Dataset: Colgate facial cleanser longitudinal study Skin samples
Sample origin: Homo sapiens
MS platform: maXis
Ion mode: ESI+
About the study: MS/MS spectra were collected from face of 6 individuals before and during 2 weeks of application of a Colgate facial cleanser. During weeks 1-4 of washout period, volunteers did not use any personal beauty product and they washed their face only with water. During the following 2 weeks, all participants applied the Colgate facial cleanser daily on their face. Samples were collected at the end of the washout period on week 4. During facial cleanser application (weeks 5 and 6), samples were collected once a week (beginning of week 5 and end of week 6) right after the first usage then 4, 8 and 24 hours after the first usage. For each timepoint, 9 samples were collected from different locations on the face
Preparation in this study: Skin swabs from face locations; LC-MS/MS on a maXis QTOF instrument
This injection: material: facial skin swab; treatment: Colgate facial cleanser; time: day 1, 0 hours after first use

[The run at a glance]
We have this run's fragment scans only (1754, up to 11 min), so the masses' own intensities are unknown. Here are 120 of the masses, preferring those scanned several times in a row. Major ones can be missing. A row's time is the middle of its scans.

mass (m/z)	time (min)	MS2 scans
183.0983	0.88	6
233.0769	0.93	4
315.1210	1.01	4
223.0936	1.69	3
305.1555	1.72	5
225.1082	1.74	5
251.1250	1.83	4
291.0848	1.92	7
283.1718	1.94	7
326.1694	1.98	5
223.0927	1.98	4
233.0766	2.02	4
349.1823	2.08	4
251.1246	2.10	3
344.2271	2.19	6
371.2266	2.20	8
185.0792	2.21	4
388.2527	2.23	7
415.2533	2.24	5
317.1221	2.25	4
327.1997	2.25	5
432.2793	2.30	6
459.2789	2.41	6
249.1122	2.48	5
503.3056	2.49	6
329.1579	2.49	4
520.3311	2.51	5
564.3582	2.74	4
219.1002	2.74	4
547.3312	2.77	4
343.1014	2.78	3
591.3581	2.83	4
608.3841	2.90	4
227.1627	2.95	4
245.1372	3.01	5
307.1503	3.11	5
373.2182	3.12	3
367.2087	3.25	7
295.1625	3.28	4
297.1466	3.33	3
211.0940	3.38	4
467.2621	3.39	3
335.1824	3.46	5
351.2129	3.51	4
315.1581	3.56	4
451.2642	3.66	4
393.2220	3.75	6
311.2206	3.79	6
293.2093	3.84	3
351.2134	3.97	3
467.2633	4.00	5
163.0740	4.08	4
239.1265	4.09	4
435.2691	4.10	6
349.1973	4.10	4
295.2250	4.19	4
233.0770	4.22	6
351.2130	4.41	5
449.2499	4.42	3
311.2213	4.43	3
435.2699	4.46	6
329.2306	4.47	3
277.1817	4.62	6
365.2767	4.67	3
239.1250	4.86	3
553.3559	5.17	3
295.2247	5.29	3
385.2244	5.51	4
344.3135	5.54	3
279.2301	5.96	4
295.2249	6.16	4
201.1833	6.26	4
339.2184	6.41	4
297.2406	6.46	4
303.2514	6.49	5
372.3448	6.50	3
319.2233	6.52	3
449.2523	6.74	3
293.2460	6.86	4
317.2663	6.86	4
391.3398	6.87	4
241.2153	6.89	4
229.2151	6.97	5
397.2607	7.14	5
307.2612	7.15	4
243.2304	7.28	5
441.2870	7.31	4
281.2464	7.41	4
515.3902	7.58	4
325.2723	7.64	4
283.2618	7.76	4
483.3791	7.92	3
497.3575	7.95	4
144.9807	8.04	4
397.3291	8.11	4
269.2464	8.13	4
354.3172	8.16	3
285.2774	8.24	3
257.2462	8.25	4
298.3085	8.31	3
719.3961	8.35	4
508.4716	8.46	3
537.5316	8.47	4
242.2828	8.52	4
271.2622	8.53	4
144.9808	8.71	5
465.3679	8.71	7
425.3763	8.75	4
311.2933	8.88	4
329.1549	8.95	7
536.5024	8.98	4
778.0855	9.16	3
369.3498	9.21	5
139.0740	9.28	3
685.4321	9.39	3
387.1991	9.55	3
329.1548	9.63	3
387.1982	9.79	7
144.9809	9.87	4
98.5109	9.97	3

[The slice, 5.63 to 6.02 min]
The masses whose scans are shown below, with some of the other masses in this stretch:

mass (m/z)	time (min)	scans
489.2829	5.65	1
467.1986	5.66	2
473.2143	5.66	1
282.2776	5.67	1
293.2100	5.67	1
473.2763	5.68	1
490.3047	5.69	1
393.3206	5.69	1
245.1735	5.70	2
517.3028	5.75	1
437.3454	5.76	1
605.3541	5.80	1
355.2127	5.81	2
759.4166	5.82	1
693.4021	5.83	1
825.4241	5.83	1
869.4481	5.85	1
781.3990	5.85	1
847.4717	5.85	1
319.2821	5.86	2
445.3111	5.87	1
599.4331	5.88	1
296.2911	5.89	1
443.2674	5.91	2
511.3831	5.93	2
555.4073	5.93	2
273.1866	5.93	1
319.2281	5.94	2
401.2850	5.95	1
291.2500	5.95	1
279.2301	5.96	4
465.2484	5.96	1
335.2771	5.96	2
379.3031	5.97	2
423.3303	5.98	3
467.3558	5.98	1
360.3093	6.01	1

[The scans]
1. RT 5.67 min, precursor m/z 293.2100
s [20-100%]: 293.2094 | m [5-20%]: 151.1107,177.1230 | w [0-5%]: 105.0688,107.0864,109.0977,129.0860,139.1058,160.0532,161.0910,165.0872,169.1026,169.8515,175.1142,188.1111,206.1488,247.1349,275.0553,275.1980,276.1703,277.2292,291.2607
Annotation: Likely formula C18H28O3 ([M+H]+, ion C18H29O3+).

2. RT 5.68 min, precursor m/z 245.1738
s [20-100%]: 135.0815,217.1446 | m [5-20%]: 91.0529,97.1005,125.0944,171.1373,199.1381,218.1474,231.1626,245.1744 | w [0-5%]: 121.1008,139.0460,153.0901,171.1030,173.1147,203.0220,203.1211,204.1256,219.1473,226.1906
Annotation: Likely formula C13H24O4 ([M+H]+, ion C13H25O4+). Class: Fatty Acyls. This scan alone may not settle the call.
Assigned peaks:
  91.0529: C7H7+
  97.1005: C7H13+ (loss of C6H12O4)
  121.1008: C9H13+
  171.1373: C10H19O2+ (loss of C3H6O2)
  217.1446: C11H21O4+ (loss of C2H4)
  245.1744: precursor
Possible structures for C13H24O4 [M+H]+ (probability):
  0.11 Diethyl azelate, CCOC(=O)CCCCCCCC(=O)OCC
  0.05 diethyl 2-hexylpropanedioate, CCCCCCC(C(=O)OCC)C(=O)OCC
  0.84 none of these

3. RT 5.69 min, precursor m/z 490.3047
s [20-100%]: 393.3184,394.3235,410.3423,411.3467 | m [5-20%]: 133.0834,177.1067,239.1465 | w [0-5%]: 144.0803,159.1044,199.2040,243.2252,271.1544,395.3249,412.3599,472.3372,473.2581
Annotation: Likely formula C21H44O9S ([M+NH4]+, ion C21H48NO9S+).

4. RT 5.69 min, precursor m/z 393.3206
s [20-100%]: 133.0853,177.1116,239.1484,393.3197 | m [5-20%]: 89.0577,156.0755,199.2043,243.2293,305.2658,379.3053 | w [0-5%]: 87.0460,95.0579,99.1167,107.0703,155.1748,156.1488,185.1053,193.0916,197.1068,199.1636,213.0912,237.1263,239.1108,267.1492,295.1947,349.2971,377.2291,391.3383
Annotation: Likely formula C21H44O6 ([M+H]+, ion C21H45O6+). Class: Organooxygen compounds.
Assigned peaks:
  99.1167: C7H15+
  107.0703: C4H11O3+
  199.2043: C13H27O+ (loss of C8H18O5)
  239.1484: C10H23O6+ (loss of C11H22)
  305.2658: C17H37O4+ (loss of C4H8O2)
  349.2971: C19H41O5+ (loss of C2H4O)
  379.3053: C20H43O6+ (loss of CH2)
  393.3197: precursor
Possible structures for C21H44O6 [M+H]+ (probability):
  0.29 2-[2-[2-[2-(2-undecoxyethoxy)ethoxy]ethoxy]ethoxy]ethanol, CCCCCCCCCCCOCCOCCOCCOCCOCCO
  0.06 CCCCCCCC(C)CCOCCOCCOCCOCCOCCO
  0.05 CCCCCCCCC(C)COCCOCCOCCOCCOCCO
  0.05 CCCC(C)CCCCCCOCCOCCOCCOCCOCCO
  0.04 CC(C)CCCCCCCCOCCOCCOCCOCCOCCO
  0.51 none of these

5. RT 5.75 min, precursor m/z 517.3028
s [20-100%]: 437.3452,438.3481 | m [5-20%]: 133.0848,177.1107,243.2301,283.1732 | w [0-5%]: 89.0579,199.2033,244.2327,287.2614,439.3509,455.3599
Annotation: Likely formula C23H48O10S ([M+H]+, ion C23H49O10S+).
Assigned peaks:
  133.0848: C6H13O3+
  177.1107: C8H17O4+
  243.2301: C15H31O2+
  437.3452: C23H49O7+ (loss of SO3)
Possible structures for C23H48O10S [M+H]+ (probability):
  0.18 CCCCCCCCCCCOCCOCCOCCOCCOCCOCCOS(=O)(=O)O (in silico)
  0.82 none of these

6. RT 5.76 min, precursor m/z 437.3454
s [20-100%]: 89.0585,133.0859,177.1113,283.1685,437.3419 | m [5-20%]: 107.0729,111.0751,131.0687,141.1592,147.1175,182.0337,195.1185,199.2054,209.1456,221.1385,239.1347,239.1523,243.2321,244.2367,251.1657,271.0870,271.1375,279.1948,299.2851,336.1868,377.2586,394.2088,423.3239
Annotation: Low-mass fragments fit 147.1175 C11H15+, 89.0585 C4H9O2+.

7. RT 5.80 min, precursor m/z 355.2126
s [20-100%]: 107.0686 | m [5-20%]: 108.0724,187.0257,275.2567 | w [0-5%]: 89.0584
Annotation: Ion formula probably C16H35O6S+. This ion alone may not settle the call. Much of the strong signal is not assigned to this ion.

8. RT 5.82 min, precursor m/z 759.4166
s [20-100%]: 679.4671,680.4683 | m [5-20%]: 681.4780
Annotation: Ion formula probably C33H68NaO15S+. This ion alone may not settle the call. Much of the strong signal is not assigned to this ion.

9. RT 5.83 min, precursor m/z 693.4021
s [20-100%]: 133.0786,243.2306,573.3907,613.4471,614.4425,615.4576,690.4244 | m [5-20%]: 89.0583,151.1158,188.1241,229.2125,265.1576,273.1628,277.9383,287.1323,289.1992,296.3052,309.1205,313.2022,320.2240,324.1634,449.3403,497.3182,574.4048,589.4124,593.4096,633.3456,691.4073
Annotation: Precursor loses SO3 to 613.4471. Low-mass fragments fit 89.0583 C4H9O2+.

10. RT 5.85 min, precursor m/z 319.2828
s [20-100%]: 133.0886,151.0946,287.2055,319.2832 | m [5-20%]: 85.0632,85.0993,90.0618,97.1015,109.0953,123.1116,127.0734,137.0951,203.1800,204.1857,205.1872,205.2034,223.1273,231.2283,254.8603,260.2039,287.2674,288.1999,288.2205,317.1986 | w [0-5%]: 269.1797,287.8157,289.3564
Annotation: Composition C18H39O4+; not identified further. This scan alone may not settle the call. Much of the strong signal is not assigned to this ion.

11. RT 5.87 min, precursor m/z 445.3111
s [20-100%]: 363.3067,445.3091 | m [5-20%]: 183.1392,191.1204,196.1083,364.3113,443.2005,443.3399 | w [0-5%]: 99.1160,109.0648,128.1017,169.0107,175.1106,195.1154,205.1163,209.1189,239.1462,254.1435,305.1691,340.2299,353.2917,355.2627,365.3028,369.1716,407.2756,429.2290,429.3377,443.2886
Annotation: Ion formula probably C22H46NaO7+. This ion alone may not settle the call.

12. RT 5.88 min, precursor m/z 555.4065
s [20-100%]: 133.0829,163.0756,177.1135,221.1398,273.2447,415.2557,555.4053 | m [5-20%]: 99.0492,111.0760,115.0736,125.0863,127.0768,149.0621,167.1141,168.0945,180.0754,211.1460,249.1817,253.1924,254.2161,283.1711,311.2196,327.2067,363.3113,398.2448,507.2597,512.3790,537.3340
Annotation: Ion formula probably C28H59O10+. This scan alone may not settle the call. Much of the strong signal is not assigned to this ion.

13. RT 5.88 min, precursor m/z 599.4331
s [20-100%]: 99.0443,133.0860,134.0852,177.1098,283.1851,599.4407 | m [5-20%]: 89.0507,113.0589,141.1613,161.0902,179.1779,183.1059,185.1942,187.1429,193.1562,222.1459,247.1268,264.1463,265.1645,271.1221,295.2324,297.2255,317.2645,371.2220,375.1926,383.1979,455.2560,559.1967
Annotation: Ion formula probably C30H63O11+. This scan alone may not settle the call. Much of the strong signal is not assigned to this ion.

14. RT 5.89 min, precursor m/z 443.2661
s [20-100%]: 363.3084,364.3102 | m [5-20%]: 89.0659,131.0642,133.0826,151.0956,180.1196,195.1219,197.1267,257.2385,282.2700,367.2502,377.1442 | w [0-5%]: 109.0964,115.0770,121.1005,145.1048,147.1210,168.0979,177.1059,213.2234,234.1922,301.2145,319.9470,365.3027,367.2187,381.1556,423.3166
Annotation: Ion formula probably C20H43O8S+.
Assigned peaks:
  121.1005: C9H13+
  147.1210: C8H19S+
  151.0956: C6H15O4+
  195.1219: C8H19O5+
  363.3084: C20H43O5+ (loss of SO3)
  367.2502: C18H39O5S+ (loss of C2H4O3)
Possible structures for C20H42O8S [M+H]+ (probability):
  0.38 CCCCCCCCCCCCOCCOCCOCCOCCOS(=O)(=O)O
  0.04 CCCCCCCCCCOCCOCCOCCOCCCCOS(=O)(=O)O
  0.58 none of these

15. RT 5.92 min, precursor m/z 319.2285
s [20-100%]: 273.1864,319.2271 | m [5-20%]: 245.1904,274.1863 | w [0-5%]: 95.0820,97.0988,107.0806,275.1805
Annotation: Likely formula C20H30O3 ([M+H]+, ion C20H31O3+). This scan alone may not settle the call.
Assigned peaks:
  245.1904: C17H25O+ (loss of C3H6O2)
  273.1864: C18H25O2+ (loss of C2H6O)
  319.2271: precursor
Possible structures for C20H30O3 [M+H]+ (probability):
  0.14 ethyl 8-(4-tert-butylphenyl)-8-oxooctanoate, CCOC(=O)CCCCCCC(=O)c1ccc(C(C)(C)C)cc1
  0.08 ethyl 7-oxo-7-(4-pentylphenyl)heptanoate, CCCCCc1ccc(C(=O)CCCCCC(=O)OCC)cc1
  0.78 none of these

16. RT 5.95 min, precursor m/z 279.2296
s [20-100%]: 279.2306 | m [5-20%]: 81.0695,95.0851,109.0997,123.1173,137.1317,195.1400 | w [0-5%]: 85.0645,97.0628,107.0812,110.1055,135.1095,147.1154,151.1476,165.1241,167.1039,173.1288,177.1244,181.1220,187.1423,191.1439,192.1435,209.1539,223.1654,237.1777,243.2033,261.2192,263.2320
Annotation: Composition C18H31O2+; not identified further. Class: Fatty Acyls.
Assigned peaks:
  81.0695: C6H9+ (loss of C12H22O2)
  85.0645: C5H9O+ (loss of C13H22O)
  95.0851: C7H11+ (loss of C11H20O2)
  109.0997: C8H13+ (loss of C10H18O2)
  123.1173: C9H15+ (loss of C9H16O2)
  137.1317: C10H17+ (loss of C8H14O2)
  147.1154: C11H15+ (loss of C7H16O2)
  151.1476: C11H19+ (loss of C7H12O2)
  181.1220: C11H17O2+ (loss of C7H14)
  191.1439: C13H19O+ (loss of C5H12O)
  209.1539: C13H21O2+ (loss of C5H10)
  261.2192: C18H29O+ (loss of H2O)
  279.2306: precursor

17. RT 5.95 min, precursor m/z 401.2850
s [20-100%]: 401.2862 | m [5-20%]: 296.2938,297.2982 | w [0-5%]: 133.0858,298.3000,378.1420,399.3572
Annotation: Ion formula probably C20H42NaO6+. This ion alone may not settle the call.

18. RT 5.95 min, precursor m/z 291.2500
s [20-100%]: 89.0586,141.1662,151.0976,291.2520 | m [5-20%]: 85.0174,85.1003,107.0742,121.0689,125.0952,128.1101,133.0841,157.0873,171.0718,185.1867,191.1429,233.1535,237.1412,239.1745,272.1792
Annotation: Likely formula C16H34O4 ([M+H]+, ion C16H35O4+). This scan alone may not settle the call.
Assigned peaks:
  85.1003: C6H13+
  125.0952: C8H13O+
  151.0976: C6H15O4+ (loss of C10H20)
  291.2520: precursor
Possible structures for C16H34O4 [M+H]+ (probability):
  0.28 2-[2-(2-decoxyethoxy)ethoxy]ethanol, CCCCCCCCCCOCCOCCOCCO
  0.04 2-[2-(2-decan-5-yloxyethoxy)ethoxy]ethanol, CCCCCC(CCCC)OCCOCCOCCO
  0.04 2-[2-[2-(2-methylnonoxy)ethoxy]ethoxy]ethanol, CCCCCCCC(C)COCCOCCOCCO
  0.03 2-[2-(2-decan-3-yloxyethoxy)ethoxy]ethanol, CCCCCCCC(CC)OCCOCCOCCO
  0.61 none of these

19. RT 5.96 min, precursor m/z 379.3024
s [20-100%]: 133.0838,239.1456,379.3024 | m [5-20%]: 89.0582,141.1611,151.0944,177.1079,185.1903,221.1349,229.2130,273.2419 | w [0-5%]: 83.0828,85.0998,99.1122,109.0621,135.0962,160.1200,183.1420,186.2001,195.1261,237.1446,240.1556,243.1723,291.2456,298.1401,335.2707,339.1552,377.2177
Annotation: Composition C20H43O6+; not identified further. This scan alone may not settle the call. Much of the strong signal is not assigned to this ion.

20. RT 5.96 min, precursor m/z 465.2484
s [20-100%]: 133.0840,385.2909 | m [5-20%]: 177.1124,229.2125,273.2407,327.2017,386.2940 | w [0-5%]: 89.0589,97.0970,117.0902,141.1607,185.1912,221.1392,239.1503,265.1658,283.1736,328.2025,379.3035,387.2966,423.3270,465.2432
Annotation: [M+Na]+ of C20H42O8S; a weak lead is CCCCCCCCCCCCOCCOCCOCCOCCOS(=O)(=O)O or something close to it. This scan alone may not settle the call.
Assigned peaks:
  89.0589: C4H9O2+
  177.1124: C8H17O4+
  185.1912: C12H25O+
  221.1392: C10H21O5+
  265.1658: C12H25O6+
  273.2407: C16H33O3+ (loss of C4H9NaO5S)
  327.2017: C14H31O8+ (loss of C6H11NaS)
  385.2909: C20H42NaO5+ (loss of SO3)
  465.2432: precursor

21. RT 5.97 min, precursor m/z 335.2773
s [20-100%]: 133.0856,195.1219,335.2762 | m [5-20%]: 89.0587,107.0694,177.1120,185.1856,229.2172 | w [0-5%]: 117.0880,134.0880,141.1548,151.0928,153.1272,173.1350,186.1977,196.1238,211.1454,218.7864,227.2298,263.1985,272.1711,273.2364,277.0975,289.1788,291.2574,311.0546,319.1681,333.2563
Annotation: [M+H]+ of C18H38O5; a weak lead is 2-[2-[2-(2-decoxyethoxy)ethoxy]ethoxy]ethanol, CCCCCCCCCCOCCOCCOCCOCCO or something close to it. Class: Organooxygen compounds.
Assigned peaks:
  107.0694: C4H11O3+
  153.1272: C10H17O+
  195.1219: C8H19O5+ (loss of C10H20)
  229.2172: C14H29O2+ (loss of C4H10O3)
  335.2762: precursor

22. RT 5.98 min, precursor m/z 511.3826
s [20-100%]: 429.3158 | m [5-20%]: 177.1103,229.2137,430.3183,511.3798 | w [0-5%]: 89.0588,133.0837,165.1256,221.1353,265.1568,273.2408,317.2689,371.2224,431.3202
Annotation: Ion formula probably C26H55O9+. This scan alone may not settle the call. Much of the strong signal is not assigned to this ion.

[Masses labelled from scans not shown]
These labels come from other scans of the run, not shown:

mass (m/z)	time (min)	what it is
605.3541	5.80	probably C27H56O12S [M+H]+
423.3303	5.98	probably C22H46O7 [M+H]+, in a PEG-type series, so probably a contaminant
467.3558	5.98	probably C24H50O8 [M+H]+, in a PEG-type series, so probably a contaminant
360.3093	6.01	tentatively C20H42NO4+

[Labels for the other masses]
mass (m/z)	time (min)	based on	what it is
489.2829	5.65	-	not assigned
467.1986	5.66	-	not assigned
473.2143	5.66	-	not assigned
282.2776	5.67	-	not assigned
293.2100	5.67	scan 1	probably C18H28O3 [M+H]+
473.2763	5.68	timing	probably [M+H]+ of the molecule that gives 490.3047 (C21H44O9S)
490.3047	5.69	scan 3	probably C21H44O9S [M+NH4]+
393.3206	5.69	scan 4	probably C21H44O6 [M+H]+
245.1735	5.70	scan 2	probably C13H24O4 [M+H]+
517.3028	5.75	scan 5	probably C23H48O10S [M+H]+
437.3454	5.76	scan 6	not assigned
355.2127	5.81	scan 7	tentatively C16H35O6S+ (the spectrum may be mixed)
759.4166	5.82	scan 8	tentatively C33H68NaO15S+ (the spectrum may be mixed)
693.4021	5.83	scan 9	not assigned
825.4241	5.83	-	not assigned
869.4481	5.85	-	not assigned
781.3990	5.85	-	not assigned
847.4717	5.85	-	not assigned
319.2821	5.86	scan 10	probably C18H39O4+ (the spectrum may be mixed)
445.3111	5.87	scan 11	tentatively C22H46NaO7+
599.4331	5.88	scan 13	tentatively C30H63O11+ (the spectrum may be mixed), in a PEG-type series, so probably a contaminant
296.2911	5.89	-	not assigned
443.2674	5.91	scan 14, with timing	probably [M+H]+ of the molecule that gives 465.2484 (tentatively CCCCCCCCCCCCOCCOCCOCCOCCOS(=O)(=O)O or an isomer), usually a lab contaminant
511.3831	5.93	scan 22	tentatively C26H55O9+ (the spectrum may be mixed), in a PEG-type series, so probably a contaminant
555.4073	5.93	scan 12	tentatively C28H59O10+ (the spectrum may be mixed), in a PEG-type series, so probably a contaminant
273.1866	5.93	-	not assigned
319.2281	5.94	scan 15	probably C20H30O3 [M+H]+
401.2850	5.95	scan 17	tentatively C20H42NaO6+
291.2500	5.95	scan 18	probably C16H34O4 [M+H]+, in a PEG-type series, so probably a contaminant
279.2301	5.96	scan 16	C18H31O2+
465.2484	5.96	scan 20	tentatively CCCCCCCCCCCCOCCOCCOCCOCCOS(=O)(=O)O or an isomer, C20H42O8S [M+Na]+, usually a lab contaminant
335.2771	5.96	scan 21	tentatively 2-[2-[2-(2-decoxyethoxy)ethoxy]ethoxy]ethanol or an isomer, C18H38O5 [M+H]+, usually a lab contaminant
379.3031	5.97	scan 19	probably C20H43O6+ (the spectrum may be mixed), in a PEG-type series, so probably a contaminant

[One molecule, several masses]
- At 5.69 min, 2 masses probably come from one molecule, C21H44O9S: 490.3047 [M+NH4]+ and 473.2763 [M+H]+.
- At 5.96 min, 2 masses probably come from one molecule, tentatively CCCCCCCCCCCCOCCOCCOCCOCCOS(=O)(=O)O or an isomer (C20H42O8S), usually a lab contaminant: 465.2484 [M+Na]+ and 443.2674 [M+H]+.